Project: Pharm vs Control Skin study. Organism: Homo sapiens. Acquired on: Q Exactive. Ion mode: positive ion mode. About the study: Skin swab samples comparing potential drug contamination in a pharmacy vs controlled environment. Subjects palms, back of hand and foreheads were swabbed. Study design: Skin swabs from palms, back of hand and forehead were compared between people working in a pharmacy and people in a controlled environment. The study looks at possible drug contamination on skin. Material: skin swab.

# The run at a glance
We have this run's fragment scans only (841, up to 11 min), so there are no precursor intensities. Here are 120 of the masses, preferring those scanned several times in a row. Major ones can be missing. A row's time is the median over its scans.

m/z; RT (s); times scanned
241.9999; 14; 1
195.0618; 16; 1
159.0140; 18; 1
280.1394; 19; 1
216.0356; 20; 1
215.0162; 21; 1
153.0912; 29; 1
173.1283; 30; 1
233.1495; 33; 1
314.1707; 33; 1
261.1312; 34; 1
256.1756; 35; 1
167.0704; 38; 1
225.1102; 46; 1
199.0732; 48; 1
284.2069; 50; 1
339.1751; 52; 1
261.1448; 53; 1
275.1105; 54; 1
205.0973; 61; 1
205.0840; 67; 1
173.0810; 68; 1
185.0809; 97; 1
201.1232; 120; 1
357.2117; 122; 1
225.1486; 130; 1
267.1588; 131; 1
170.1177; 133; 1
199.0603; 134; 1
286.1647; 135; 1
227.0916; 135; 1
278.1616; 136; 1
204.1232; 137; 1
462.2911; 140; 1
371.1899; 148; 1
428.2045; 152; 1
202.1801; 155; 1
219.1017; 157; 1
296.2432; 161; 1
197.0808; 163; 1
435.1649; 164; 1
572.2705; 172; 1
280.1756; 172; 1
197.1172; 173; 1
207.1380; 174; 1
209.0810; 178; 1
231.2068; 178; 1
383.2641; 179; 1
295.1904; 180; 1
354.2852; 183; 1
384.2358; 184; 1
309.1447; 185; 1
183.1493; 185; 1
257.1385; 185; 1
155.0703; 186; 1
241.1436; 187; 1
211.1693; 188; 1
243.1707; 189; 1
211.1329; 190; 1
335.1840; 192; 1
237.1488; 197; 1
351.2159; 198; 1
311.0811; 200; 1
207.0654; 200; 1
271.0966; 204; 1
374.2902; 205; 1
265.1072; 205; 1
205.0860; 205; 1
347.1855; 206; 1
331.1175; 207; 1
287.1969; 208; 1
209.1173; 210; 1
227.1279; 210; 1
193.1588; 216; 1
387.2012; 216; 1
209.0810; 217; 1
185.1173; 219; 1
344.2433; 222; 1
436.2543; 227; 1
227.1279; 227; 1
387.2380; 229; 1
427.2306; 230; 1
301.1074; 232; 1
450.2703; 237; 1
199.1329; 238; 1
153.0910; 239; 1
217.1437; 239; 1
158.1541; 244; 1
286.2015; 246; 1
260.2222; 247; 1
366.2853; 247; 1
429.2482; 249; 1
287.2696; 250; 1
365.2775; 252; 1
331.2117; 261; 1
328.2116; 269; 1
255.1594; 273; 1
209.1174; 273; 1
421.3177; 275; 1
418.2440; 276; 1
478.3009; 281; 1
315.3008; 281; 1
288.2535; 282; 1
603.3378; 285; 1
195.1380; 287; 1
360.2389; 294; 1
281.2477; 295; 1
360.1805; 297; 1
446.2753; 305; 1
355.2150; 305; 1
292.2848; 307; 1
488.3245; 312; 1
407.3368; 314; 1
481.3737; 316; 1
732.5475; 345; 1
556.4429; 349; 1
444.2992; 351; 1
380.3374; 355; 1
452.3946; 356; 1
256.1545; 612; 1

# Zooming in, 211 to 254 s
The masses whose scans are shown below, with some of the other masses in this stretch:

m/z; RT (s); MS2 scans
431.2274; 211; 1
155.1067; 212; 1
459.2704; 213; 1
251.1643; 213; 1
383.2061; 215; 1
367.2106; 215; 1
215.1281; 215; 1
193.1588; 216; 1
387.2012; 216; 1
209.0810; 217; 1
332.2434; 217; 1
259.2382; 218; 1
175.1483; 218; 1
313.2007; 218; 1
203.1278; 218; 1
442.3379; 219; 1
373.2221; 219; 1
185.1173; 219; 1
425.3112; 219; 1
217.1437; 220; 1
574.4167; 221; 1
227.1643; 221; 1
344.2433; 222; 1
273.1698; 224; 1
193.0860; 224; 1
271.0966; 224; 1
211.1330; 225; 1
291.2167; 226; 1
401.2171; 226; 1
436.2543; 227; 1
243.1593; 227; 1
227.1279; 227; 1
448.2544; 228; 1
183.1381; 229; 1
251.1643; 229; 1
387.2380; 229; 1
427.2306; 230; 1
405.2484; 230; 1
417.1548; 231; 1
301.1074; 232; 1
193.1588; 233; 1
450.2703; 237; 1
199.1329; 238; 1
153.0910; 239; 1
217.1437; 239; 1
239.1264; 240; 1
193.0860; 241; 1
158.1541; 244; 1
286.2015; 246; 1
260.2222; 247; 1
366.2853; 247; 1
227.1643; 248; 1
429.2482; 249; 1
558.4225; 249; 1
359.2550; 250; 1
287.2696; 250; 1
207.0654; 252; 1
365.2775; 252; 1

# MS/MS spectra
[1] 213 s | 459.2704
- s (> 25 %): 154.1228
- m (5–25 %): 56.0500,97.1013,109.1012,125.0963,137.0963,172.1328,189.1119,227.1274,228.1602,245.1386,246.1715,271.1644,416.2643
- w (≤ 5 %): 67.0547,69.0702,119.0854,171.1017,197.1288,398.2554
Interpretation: Likely formula C22H38N2O8 ([M+H]+, ion C22H39N2O8+).
Fragment ions: 56.0500 = C3H6N+ | 67.0547 = C5H7+ | 69.0702 = C5H9+ | 97.1013 = C7H13+ | 109.1012 = C8H13+ | 119.0854 = C9H11+ | 125.0963 = C8H13O+ | 137.0963 = C9H13O+ | 154.1228 = C9H16NO+ | 171.1017 = C9H15O3+ | 172.1328 = C9H18NO2+ | 189.1119 = C9H17O4+ | 197.1288 = C10H17N2O2+ | 227.1274 = C12H19O4+ | 228.1602 = C12H22NO3+ | 245.1386 = C12H21O5+ | 416.2643 = C21H38NO7+ (loss of HNCO)

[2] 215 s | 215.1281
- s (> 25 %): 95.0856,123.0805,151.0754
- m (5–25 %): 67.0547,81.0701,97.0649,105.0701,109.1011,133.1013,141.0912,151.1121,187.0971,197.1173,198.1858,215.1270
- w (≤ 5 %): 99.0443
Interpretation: Likely formula C11H18O4 ([M+H]+, ion C11H19O4+).
Fragment ions: 67.0547 = C5H7+ (loss of C6H12O4) | 81.0701 = C6H9+ (loss of C5H10O4) | 95.0856 = C7H11+ (loss of C4H8O4) | 97.0649 = C6H9O+ (loss of C5H10O3) | 99.0443 = C5H7O2+ (loss of C6H12O2) | 105.0701 = C8H9+ | 109.1011 = C8H13+ (loss of C3H6O4) | 123.0805 = C8H11O+ (loss of C3H8O3) | 133.1013 = C10H13+ | 141.0912 = C8H13O2+ (loss of C3H6O2) | 151.0754 = C9H11O2+ | 151.1121 = C10H15O+ (loss of CH2O2 + H2O) | 187.0971 = C9H15O4+ (loss of C2H4) | 197.1173 = C11H17O3+ (loss of H2O) | 215.1270 = precursor

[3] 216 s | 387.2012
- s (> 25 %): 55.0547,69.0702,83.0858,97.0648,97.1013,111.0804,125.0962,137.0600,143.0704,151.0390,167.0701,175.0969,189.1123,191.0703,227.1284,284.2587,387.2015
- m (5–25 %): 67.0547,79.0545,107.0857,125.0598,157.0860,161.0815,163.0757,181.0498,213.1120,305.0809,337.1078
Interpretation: Ion formula C19H31O8+; adduct and structure open.
Fragment ions: 55.0547 = C4H7+ | 67.0547 = C5H7+ | 69.0702 = C5H9+ | 79.0545 = C6H7+ | 83.0858 = C6H11+ | 97.0648 = C6H9O+ | 97.1013 = C7H13+ | 107.0857 = C8H11+ | 111.0804 = C7H11O+ | 125.0598 = C7H9O2+ | 125.0962 = C8H13O+ | 137.0600 = C8H9O2+ | 143.0704 = C7H11O3+ | 151.0390 = C8H7O3+ | 157.0860 = C8H13O3+ | 161.0815 = C7H13O4+ | 163.0757 = C10H11O2+ | 167.0701 = C9H11O3+ | 175.0969 = C8H15O4+ | 181.0498 = C9H9O4+ | 189.1123 = C9H17O4+ (loss of C10H14O4) | 191.0703 = C11H11O3+ | 213.1120 = C11H17O4+ (loss of C8H14O4) | 227.1284 = C12H19O4+ (loss of C7H12O4) | 387.2015 = precursor

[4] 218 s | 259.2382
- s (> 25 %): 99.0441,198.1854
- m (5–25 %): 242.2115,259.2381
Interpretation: Likely formula C14H30N2O2 ([M+H]+, ion C14H31N2O2+).
Fragment ions: 99.0441 = C5H7O2+ | 198.1854 = C12H24NO+ (loss of C2H7NO) | 242.2115 = C14H28NO2+ (loss of NH3) | 259.2381 = precursor
Ranked candidates for C14H30N2O2 [M+H]+: N-[2-(2-hydroxyethylamino)ethyl]decanamide, CCCCCCCCCC(=O)NCCNCCO: 15% | other: 85%

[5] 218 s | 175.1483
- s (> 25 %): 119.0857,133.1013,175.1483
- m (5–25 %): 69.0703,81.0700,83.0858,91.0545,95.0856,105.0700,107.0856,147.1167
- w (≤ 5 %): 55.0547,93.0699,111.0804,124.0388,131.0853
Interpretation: Ion formula C13H19+; adduct and structure open.
Fragment ions: 55.0547 = C4H7+ (loss of C9H12) | 69.0703 = C5H9+ (loss of C8H10) | 81.0700 = C6H9+ (loss of C7H10) | 83.0858 = C6H11+ (loss of C7H8) | 91.0545 = C7H7+ (loss of C6H12) | 93.0699 = C7H9+ (loss of C6H10) | 95.0856 = C7H11+ (loss of C6H8) | 105.0700 = C8H9+ (loss of C5H10) | 107.0856 = C8H11+ (loss of C5H8) | 119.0857 = C9H11+ (loss of C4H8) | 131.0853 = C10H11+ (loss of C3H8) | 133.1013 = C10H13+ (loss of C3H6) | 147.1167 = C11H15+ (loss of C2H4) | 175.1483 = precursor

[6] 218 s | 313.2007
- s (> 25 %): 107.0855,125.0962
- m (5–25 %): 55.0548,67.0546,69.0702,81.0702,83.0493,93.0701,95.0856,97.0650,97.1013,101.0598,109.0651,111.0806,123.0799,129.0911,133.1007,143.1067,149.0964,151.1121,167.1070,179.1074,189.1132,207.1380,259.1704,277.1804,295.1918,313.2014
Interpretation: Ion formula C17H29O5+; adduct and structure open.
Fragment ions: 55.0548 = C4H7+ | 67.0546 = C5H7+ | 69.0702 = C5H9+ | 81.0702 = C6H9+ | 83.0493 = C5H7O+ | 93.0701 = C7H9+ | 95.0856 = C7H11+ | 97.0650 = C6H9O+ | 97.1013 = C7H13+ | 101.0598 = C5H9O2+ | 107.0855 = C8H11+ | 109.0651 = C7H9O+ | 111.0806 = C7H11O+ | 123.0799 = C8H11O+ (loss of C9H18O4) | 125.0962 = C8H13O+ (loss of C9H16O4) | 129.0911 = C7H13O2+ (loss of C10H16O3) | 133.1007 = C10H13+ (loss of C7H16O5) | 143.1067 = C8H15O2+ (loss of C9H14O3) | 149.0964 = C10H13O+ (loss of C7H16O4) | 151.1121 = C10H15O+ (loss of C7H14O4) | 167.1070 = C10H15O2+ (loss of C7H14O3) | 179.1074 = C11H15O2+ (loss of C6H14O3) | 189.1132 = C9H17O4+ (loss of C8H12O) | 207.1380 = C13H19O2+ (loss of C4H10O3) | 259.1704 = C17H23O2+ (loss of 3 H2O) | 277.1804 = C17H25O3+ (loss of 2 H2O) | 313.2014 = precursor

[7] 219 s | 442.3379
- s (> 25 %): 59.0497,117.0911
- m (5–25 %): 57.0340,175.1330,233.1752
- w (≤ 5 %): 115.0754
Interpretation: [M+NH4]+ of C21H44O8, probably PPG (7), CC(O)COC(C)COC(C)COC(C)COC(C)COC(C)COC(C)CO. Likely class: Organooxygen compounds.
Fragment ions: 57.0340 = C3H5O+ | 59.0497 = C3H7O+ | 115.0754 = C6H11O2+ | 117.0911 = C6H13O2+ | 175.1330 = C9H19O3+ | 233.1752 = C12H25O4+
Ranked candidates for C21H44O8 [M+NH4]+: PPG (7), CC(O)COC(C)COC(C)COC(C)COC(C)COC(C)COC(C)CO: 86% | CC(O)COCC(C)OCC(C)OCC(C)OCC(C)OCC(C)OCC(C)O: 3% | other: 11%

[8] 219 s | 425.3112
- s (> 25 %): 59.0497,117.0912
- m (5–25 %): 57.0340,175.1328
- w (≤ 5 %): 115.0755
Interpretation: Elutes with scan 7, and together they fit one molecule, C21H44O8, as [M+NH4]+ there and [M+H]+ here. [M+H]+, C21H44O8, CC(O)COC(C)COC(C)COC(C)COC(C)COC(C)COC(C)CO, PPG (7) [level 2] Stereochemistry is not determined.
Fragment ions: 57.0340 = C3H5O+ | 59.0497 = C3H7O+ | 115.0755 = C6H11O2+ | 117.0912 = C6H13O2+ | 175.1328 = C9H19O3+

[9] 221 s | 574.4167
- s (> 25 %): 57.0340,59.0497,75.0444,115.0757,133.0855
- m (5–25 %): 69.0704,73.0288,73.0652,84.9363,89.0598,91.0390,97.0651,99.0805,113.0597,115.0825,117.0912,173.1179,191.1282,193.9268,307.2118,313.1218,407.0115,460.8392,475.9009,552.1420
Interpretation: Likely formula C27H56O11 ([M+NH4]+, ion C27H60NO11+).
Fragment ions: 57.0340 = C3H5O+ | 59.0497 = C3H7O+ | 69.0704 = C5H9+ | 73.0288 = C3H5O2+ | 73.0652 = C4H9O+ | 75.0444 = C3H7O2+ | 89.0598 = C4H9O2+ | 91.0390 = C3H7O3+ | 97.0651 = C6H9O+ | 99.0805 = C6H11O+ | 113.0597 = C6H9O2+ | 115.0757 = C6H11O2+ | 117.0912 = C6H13O2+ | 133.0855 = C6H13O3+ | 173.1179 = C9H17O3+ | 191.1282 = C9H19O4+ | 307.2118 = C15H31O6+

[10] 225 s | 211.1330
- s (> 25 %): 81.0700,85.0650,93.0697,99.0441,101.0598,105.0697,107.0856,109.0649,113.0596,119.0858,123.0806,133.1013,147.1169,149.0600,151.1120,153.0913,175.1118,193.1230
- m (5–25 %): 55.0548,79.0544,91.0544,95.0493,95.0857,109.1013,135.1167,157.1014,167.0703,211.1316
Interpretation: Ion formula C12H19O3+; adduct and structure open.
Fragment ions: 55.0548 = C4H7+ (loss of C8H12O3) | 79.0544 = C6H7+ (loss of C6H12O3) | 81.0700 = C6H9+ (loss of C6H10O3) | 85.0650 = C5H9O+ (loss of C7H10O2) | 91.0544 = C7H7+ (loss of C5H12O3) | 93.0697 = C7H9+ (loss of C5H10O3) | 95.0493 = C6H7O+ (loss of C6H12O2) | 95.0857 = C7H11+ (loss of C5H8O3) | 99.0441 = C5H7O2+ (loss of C7H12O) | 101.0598 = C5H9O2+ (loss of C7H10O) | 105.0697 = C8H9+ (loss of C4H10O3) | 107.0856 = C8H11+ (loss of C4H8O3) | 109.0649 = C7H9O+ (loss of C5H10O2) | 109.1013 = C8H13+ (loss of C4H6O3) | 113.0596 = C6H9O2+ (loss of C6H10O) | 119.0858 = C9H11+ (loss of C3H8O3) | 123.0806 = C8H11O+ (loss of C4H8O2) | 133.1013 = C10H13+ (loss of C2H6O3) | 135.1167 = C10H15+ (loss of C2H4O3) | 147.1169 = C11H15+ (loss of CH2O2 + H2O) | 149.0600 = C9H9O2+ | 151.1120 = C10H15O+ (loss of C2H4O2) | 153.0913 = C9H13O2+ (loss of C3H6O) | 157.1014 = C12H13+ (loss of 3 H2O) | 167.0703 = C9H11O3+ (loss of C3H8) | 175.1118 = C12H15O+ (loss of 2 H2O) | 193.1230 = C12H17O2+ (loss of H2O) | 211.1316 = precursor

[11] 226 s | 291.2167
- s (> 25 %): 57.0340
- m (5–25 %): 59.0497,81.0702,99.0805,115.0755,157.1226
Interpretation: [M+H]+ of C15H30O5; a weak lead is C=CCOCC(C)OCC(C)OCC(C)OCC(C)O or something close to it.
Fragment ions: 57.0340 = C3H5O+ | 59.0497 = C3H7O+ | 81.0702 = C6H9+ | 99.0805 = C6H11O+ (loss of C9H20O4) | 115.0755 = C6H11O2+ (loss of C9H20O3) | 157.1226 = C9H17O2+ (loss of C6H14O3)
Ranked candidates for C15H30O5 [M+H]+: C=CCOCC(C)OCC(C)OCC(C)OCC(C)O: 40% | 2-[2-[2-(2-prop-2-enoxypropoxy)propoxy]propoxy]propan-1-ol, C=CCOC(C)COC(C)COC(C)COC(C)CO: 18% | other: 42%

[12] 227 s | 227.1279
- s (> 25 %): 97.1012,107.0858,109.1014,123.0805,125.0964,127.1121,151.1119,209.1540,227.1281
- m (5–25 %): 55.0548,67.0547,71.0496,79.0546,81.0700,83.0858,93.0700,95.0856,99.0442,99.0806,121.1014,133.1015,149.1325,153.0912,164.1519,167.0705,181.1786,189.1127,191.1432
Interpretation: Ion formula C12H19O4+; adduct and structure open. May be an in-source fragment.
Fragment ions: 55.0548 = C4H7+ (loss of C8H12O4) | 67.0547 = C5H7+ (loss of C7H12O4) | 71.0496 = C4H7O+ (loss of C8H12O3) | 79.0546 = C6H7+ (loss of C6H12O4) | 81.0700 = C6H9+ (loss of C6H10O4) | 83.0858 = C6H11+ (loss of C6H8O4) | 93.0700 = C7H9+ (loss of C5H10O4) | 95.0856 = C7H11+ (loss of C5H8O4) | 97.1012 = C7H13+ (loss of C5H6O4) | 99.0442 = C5H7O2+ (loss of C7H12O2) | 99.0806 = C6H11O+ (loss of C6H8O3) | 107.0858 = C8H11+ (loss of C4H8O4) | 109.1014 = C8H13+ (loss of C4H6O4) | 121.1014 = C9H13+ (loss of C3H6O4) | 123.0805 = C8H11O+ (loss of C4H8O3) | 125.0964 = C8H13O+ (loss of C4H6O3) | 127.1121 = C8H15O+ (loss of C4H4O3) | 133.1015 = C10H13+ (loss of C2H6O4) | 149.1325 = C11H17+ (loss of CH2O4) | 151.1119 = C10H15O+ (loss of C2H4O3) | 153.0912 = C9H13O2+ (loss of C3H6O2) | 167.0705 = C9H11O3+ (loss of C3H8O) | 189.1127 = C9H17O4+ (loss of C3H2) | 227.1281 = precursor

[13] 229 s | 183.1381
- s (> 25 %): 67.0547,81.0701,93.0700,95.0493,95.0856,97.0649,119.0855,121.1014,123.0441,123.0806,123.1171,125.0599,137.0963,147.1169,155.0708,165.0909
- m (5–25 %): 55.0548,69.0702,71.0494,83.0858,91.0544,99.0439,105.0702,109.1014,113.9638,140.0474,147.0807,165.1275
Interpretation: Ion formula C11H19O2+; adduct and structure open.
Fragment ions: 55.0548 = C4H7+ (loss of C7H12O2) | 67.0547 = C5H7+ (loss of C6H12O2) | 69.0702 = C5H9+ (loss of C6H10O2) | 71.0494 = C4H7O+ (loss of C7H12O) | 81.0701 = C6H9+ (loss of C5H10O2) | 83.0858 = C6H11+ (loss of C5H8O2) | 91.0544 = C7H7+ | 93.0700 = C7H9+ (loss of C4H10O2) | 95.0493 = C6H7O+ (loss of C5H12O) | 95.0856 = C7H11+ (loss of C4H8O2) | 97.0649 = C6H9O+ (loss of C5H10O) | 99.0439 = C5H7O2+ (loss of C6H12) | 105.0702 = C8H9+ | 109.1014 = C8H13+ (loss of C3H6O2) | 119.0855 = C9H11+ | 121.1014 = C9H13+ (loss of C2H6O2) | 123.0806 = C8H11O+ (loss of C3H8O) | 123.1171 = C9H15+ (loss of C2H4O2) | 125.0599 = C7H9O2+ (loss of C4H10) | 137.0963 = C9H13O+ (loss of C2H6O) | 147.1169 = C11H15+ (loss of 2 H2O) | 165.1275 = C11H17O+ (loss of H2O)

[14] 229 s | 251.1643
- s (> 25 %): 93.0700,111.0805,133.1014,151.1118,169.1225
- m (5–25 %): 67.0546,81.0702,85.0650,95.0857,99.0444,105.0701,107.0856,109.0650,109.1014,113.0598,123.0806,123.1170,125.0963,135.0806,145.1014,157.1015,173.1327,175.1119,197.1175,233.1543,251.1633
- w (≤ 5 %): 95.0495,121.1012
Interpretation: Ion formula C15H23O3+; adduct and structure open.
Fragment ions: 67.0546 = C5H7+ (loss of C10H16O3) | 81.0702 = C6H9+ (loss of C9H14O3) | 85.0650 = C5H9O+ (loss of C10H14O2) | 93.0700 = C7H9+ (loss of C8H14O3) | 95.0495 = C6H7O+ (loss of C9H16O2) | 95.0857 = C7H11+ (loss of C8H12O3) | 99.0444 = C5H7O2+ (loss of C10H16O) | 105.0701 = C8H9+ (loss of C7H14O3) | 107.0856 = C8H11+ (loss of C7H12O3) | 109.0650 = C7H9O+ (loss of C8H14O2) | 109.1014 = C8H13+ (loss of C7H10O3) | 111.0805 = C7H11O+ (loss of C8H12O2) | 113.0598 = C6H9O2+ (loss of C9H14O) | 121.1012 = C9H13+ (loss of C6H10O3) | 123.0806 = C8H11O+ (loss of C7H12O2) | 123.1170 = C9H15+ (loss of C6H8O3) | 125.0963 = C8H13O+ (loss of C7H10O2) | 133.1014 = C10H13+ (loss of C5H10O3) | 135.0806 = C9H11O+ (loss of C6H12O2) | 145.1014 = C11H13+ (loss of C4H10O3) | 151.1118 = C10H15O+ (loss of C5H8O2) | 157.1015 = C12H13+ | 169.1225 = C10H17O2+ (loss of C5H6O) | 173.1327 = C13H17+ (loss of C2H6O3) | 175.1119 = C12H15O+ (loss of C3H8O2) | 197.1175 = C11H17O3+ (loss of C4H6) | 233.1543 = C15H21O2+ (loss of H2O) | 251.1633 = precursor

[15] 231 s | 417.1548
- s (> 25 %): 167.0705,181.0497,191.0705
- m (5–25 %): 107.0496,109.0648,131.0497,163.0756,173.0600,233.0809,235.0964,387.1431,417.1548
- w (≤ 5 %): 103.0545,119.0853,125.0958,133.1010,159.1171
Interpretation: Ion formula C22H25O8+; adduct and structure open.
Fragment ions: 103.0545 = C8H7+ | 107.0496 = C7H7O+ | 109.0648 = C7H9O+ | 119.0853 = C9H11+ | 125.0958 = C8H13O+ | 131.0497 = C9H7O+ | 133.1010 = C10H13+ | 159.1171 = C12H15+ | 163.0756 = C10H11O2+ | 167.0705 = C9H11O3+ | 173.0600 = C11H9O2+ | 181.0497 = C9H9O4+ | 191.0705 = C11H11O3+ | 233.0809 = C13H13O4+ (loss of C9H12O4) | 235.0964 = C13H15O4+ (loss of C9H10O4) | 417.1548 = precursor

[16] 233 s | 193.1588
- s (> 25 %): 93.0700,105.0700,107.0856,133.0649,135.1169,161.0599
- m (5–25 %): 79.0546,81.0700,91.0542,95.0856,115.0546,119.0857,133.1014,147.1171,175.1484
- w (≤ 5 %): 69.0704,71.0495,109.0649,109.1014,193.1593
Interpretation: Ion formula C13H21O+; adduct and structure open.
Fragment ions: 69.0704 = C5H9+ (loss of C8H12O) | 71.0495 = C4H7O+ (loss of C9H14) | 79.0546 = C6H7+ (loss of C7H14O) | 81.0700 = C6H9+ (loss of C7H12O) | 91.0542 = C7H7+ (loss of C6H14O) | 93.0700 = C7H9+ (loss of C6H12O) | 95.0856 = C7H11+ (loss of C6H10O) | 105.0700 = C8H9+ (loss of C5H12O) | 107.0856 = C8H11+ (loss of C5H10O) | 109.0649 = C7H9O+ (loss of C6H12) | 109.1014 = C8H13+ (loss of C5H8O) | 119.0857 = C9H11+ (loss of C4H10O) | 133.1014 = C10H13+ (loss of C3H8O) | 135.1169 = C10H15+ (loss of C3H6O) | 147.1171 = C11H15+ (loss of C2H6O) | 175.1484 = C13H19+ (loss of H2O) | 193.1593 = precursor

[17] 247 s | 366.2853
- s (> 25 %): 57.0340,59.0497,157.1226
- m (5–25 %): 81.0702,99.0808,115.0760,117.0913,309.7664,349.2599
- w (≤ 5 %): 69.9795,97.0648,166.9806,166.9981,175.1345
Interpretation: Likely formula C18H36O6 ([M+NH4]+, ion C18H40NO6+).
Fragment ions: 57.0340 = C3H5O+ | 59.0497 = C3H7O+ | 81.0702 = C6H9+ | 97.0648 = C6H9O+ | 99.0808 = C6H11O+ | 115.0760 = C6H11O2+ | 117.0913 = C6H13O2+ | 157.1226 = C9H17O2+ | 349.2599 = C18H37O6+ (loss of NH3)
Ranked candidates for C18H36O6 [M+NH4]+: C=CCOCC(C)OCC(C)OCC(C)OCC(C)OCC(C)O: 38% | C=CCOC(C)COC(C)COC(C)COC(C)COC(C)CO: 17% | CC1COC(C)COC(C)COC(C)COC(C)COC(C)CO1: 16% | other: 29%

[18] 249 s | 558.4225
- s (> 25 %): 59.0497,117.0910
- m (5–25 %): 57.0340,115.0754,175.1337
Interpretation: [M+NH4]+ of C27H56O10: PPG (9), CC(O)COC(C)COC(C)COC(C)COC(C)COC(C)COC(C)COC(C)COC(C)CO. Likely class: Organooxygen compounds.
Fragment ions: 57.0340 = C3H5O+ | 59.0497 = C3H7O+ | 115.0754 = C6H11O2+ | 117.0910 = C6H13O2+ | 175.1337 = C9H19O3+
Ranked candidates for C27H56O10 [M+NH4]+: PPG (9), CC(O)COC(C)COC(C)COC(C)COC(C)COC(C)COC(C)COC(C)COC(C)CO: 97% | other: 3%

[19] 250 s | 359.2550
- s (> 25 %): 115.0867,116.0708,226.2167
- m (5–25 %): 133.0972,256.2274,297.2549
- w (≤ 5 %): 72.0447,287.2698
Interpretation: Low-mass fragments fit 133.0972 C5H13N2O2+, 116.0708 C5H10NO2+, 115.0867 C5H11N2O+. Tentative formulas, best first: C18H35N2O5+, score 0.11.

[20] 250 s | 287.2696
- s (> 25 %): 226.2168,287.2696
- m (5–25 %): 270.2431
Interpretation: Likely formula C16H34N2O2 ([M+H]+, ion C16H35N2O2+).
Fragment ions: 226.2168 = C14H28NO+ (loss of C2H7NO) | 270.2431 = C16H32NO2+ (loss of NH3) | 287.2696 = precursor
Ranked candidates for C16H34N2O2 [M+H]+: N-[2-(2-hydroxyethylamino)ethyl]dodecanamide, CCCCCCCCCCCC(=O)NCCNCCO: 23% | other: 77%

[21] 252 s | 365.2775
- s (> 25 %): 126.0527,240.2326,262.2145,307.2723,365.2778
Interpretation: [M+Na]+ of C19H38N2O3: Lauramidopropyl betaine, CCCCCCCCCCCC(=O)NCCC[N+](C)(C)CC(=O)[O-], or an isomer much like it. Likely class: Carboxylic acids and derivatives.
Fragment ions: 126.0527 = C4H9NNaO2+ | 240.2326 = C15H30NO+ (loss of C4H8NNaO2) | 262.2145 = C15H29NNaO+ (loss of C4H9NO2) | 307.2723 = C17H36N2NaO+ (loss of C2H2O2) | 365.2778 = precursor

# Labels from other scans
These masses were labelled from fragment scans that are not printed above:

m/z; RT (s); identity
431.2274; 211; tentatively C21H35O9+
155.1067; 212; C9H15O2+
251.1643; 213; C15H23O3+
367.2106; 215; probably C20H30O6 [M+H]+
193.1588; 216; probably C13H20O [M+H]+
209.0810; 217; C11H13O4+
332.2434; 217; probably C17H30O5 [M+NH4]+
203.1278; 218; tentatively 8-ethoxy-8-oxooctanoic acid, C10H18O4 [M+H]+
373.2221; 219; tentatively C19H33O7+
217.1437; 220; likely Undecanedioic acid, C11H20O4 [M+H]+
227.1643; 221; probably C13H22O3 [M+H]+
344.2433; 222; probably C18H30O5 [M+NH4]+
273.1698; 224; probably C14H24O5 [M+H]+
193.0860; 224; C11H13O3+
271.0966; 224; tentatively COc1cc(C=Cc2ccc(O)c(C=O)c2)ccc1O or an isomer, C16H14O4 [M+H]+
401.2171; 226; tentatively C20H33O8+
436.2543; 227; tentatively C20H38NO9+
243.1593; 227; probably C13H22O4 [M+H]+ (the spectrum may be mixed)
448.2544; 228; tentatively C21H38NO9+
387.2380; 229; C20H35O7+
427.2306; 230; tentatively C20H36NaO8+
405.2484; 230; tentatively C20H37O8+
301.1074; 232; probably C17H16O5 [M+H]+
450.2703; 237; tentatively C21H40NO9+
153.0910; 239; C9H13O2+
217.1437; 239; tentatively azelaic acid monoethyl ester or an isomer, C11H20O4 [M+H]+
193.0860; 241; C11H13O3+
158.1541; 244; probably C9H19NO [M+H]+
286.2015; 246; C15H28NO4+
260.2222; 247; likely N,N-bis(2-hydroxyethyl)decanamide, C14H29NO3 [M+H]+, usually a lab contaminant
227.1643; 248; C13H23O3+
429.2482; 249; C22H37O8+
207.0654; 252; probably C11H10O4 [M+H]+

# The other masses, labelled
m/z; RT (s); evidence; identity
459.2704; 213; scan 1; probably C22H38N2O8 [M+H]+
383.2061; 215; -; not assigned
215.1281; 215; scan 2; probably C11H18O4 [M+H]+
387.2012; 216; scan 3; C19H31O8+
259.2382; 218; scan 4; probably C14H30N2O2 [M+H]+
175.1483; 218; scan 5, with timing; probably [M+H-H2O]+ of the molecule that gives 193.1588 (C13H20O)
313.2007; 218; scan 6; C17H29O5+
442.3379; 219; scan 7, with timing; probably [M+NH4]+ of the molecule that gives 425.3112 (putatively PPG (7)), usually a lab contaminant
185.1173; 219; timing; probably [M+H-H2O]+ of the molecule that gives 203.1278 (tentatively 8-ethoxy-8-oxooctanoic acid)
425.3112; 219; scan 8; putatively PPG (7), C21H44O8 [M+H]+, usually a lab contaminant
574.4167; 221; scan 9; probably C27H56O11 [M+NH4]+
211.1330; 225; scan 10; C12H19O3+
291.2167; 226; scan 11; tentatively C=CCOCC(C)OCC(C)OCC(C)OCC(C)O or an isomer, C15H30O5 [M+H]+, usually a lab contaminant
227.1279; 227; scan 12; C12H19O4+
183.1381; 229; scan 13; C11H19O2+
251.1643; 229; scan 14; C15H23O3+
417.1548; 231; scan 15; C22H25O8+
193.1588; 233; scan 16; C13H21O+
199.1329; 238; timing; probably [M+H-H2O]+ of the molecule that gives 217.1437 (tentatively azelaic acid monoethyl ester or an isomer)
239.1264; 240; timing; probably [M+Na]+ of the molecule that gives 217.1437 (tentatively azelaic acid monoethyl ester or an isomer)
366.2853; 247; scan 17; probably C18H36O6 [M+NH4]+
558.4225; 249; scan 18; PPG (9), C27H56O10 [M+NH4]+, usually a lab contaminant
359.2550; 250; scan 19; not assigned
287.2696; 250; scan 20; probably C16H34N2O2 [M+H]+
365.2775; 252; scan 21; Lauramidopropyl betaine or an isomer, C19H38N2O3 [M+Na]+, usually a lab contaminant

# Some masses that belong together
- At 216 s, 2 masses probably come from one molecule, C13H20O: 193.1588 [M+H]+ and 175.1483 [M+H-H2O]+.
- At 218 s, 2 masses probably come from one molecule, tentatively 8-ethoxy-8-oxooctanoic acid (C10H18O4): 203.1278 [M+H]+ and 185.1173 [M+H-H2O]+.
- At 219 s, 2 masses probably come from one molecule, putatively PPG (7) (C21H44O8), usually a lab contaminant: 425.3112 [M+H]+ and 442.3379 [M+NH4]+.
- At 239 s, 3 masses probably come from one molecule, tentatively azelaic acid monoethyl ester or an isomer (C11H20O4): 217.1437 [M+H]+, 239.1264 [M+Na]+ and 199.1329 [M+H-H2O]+.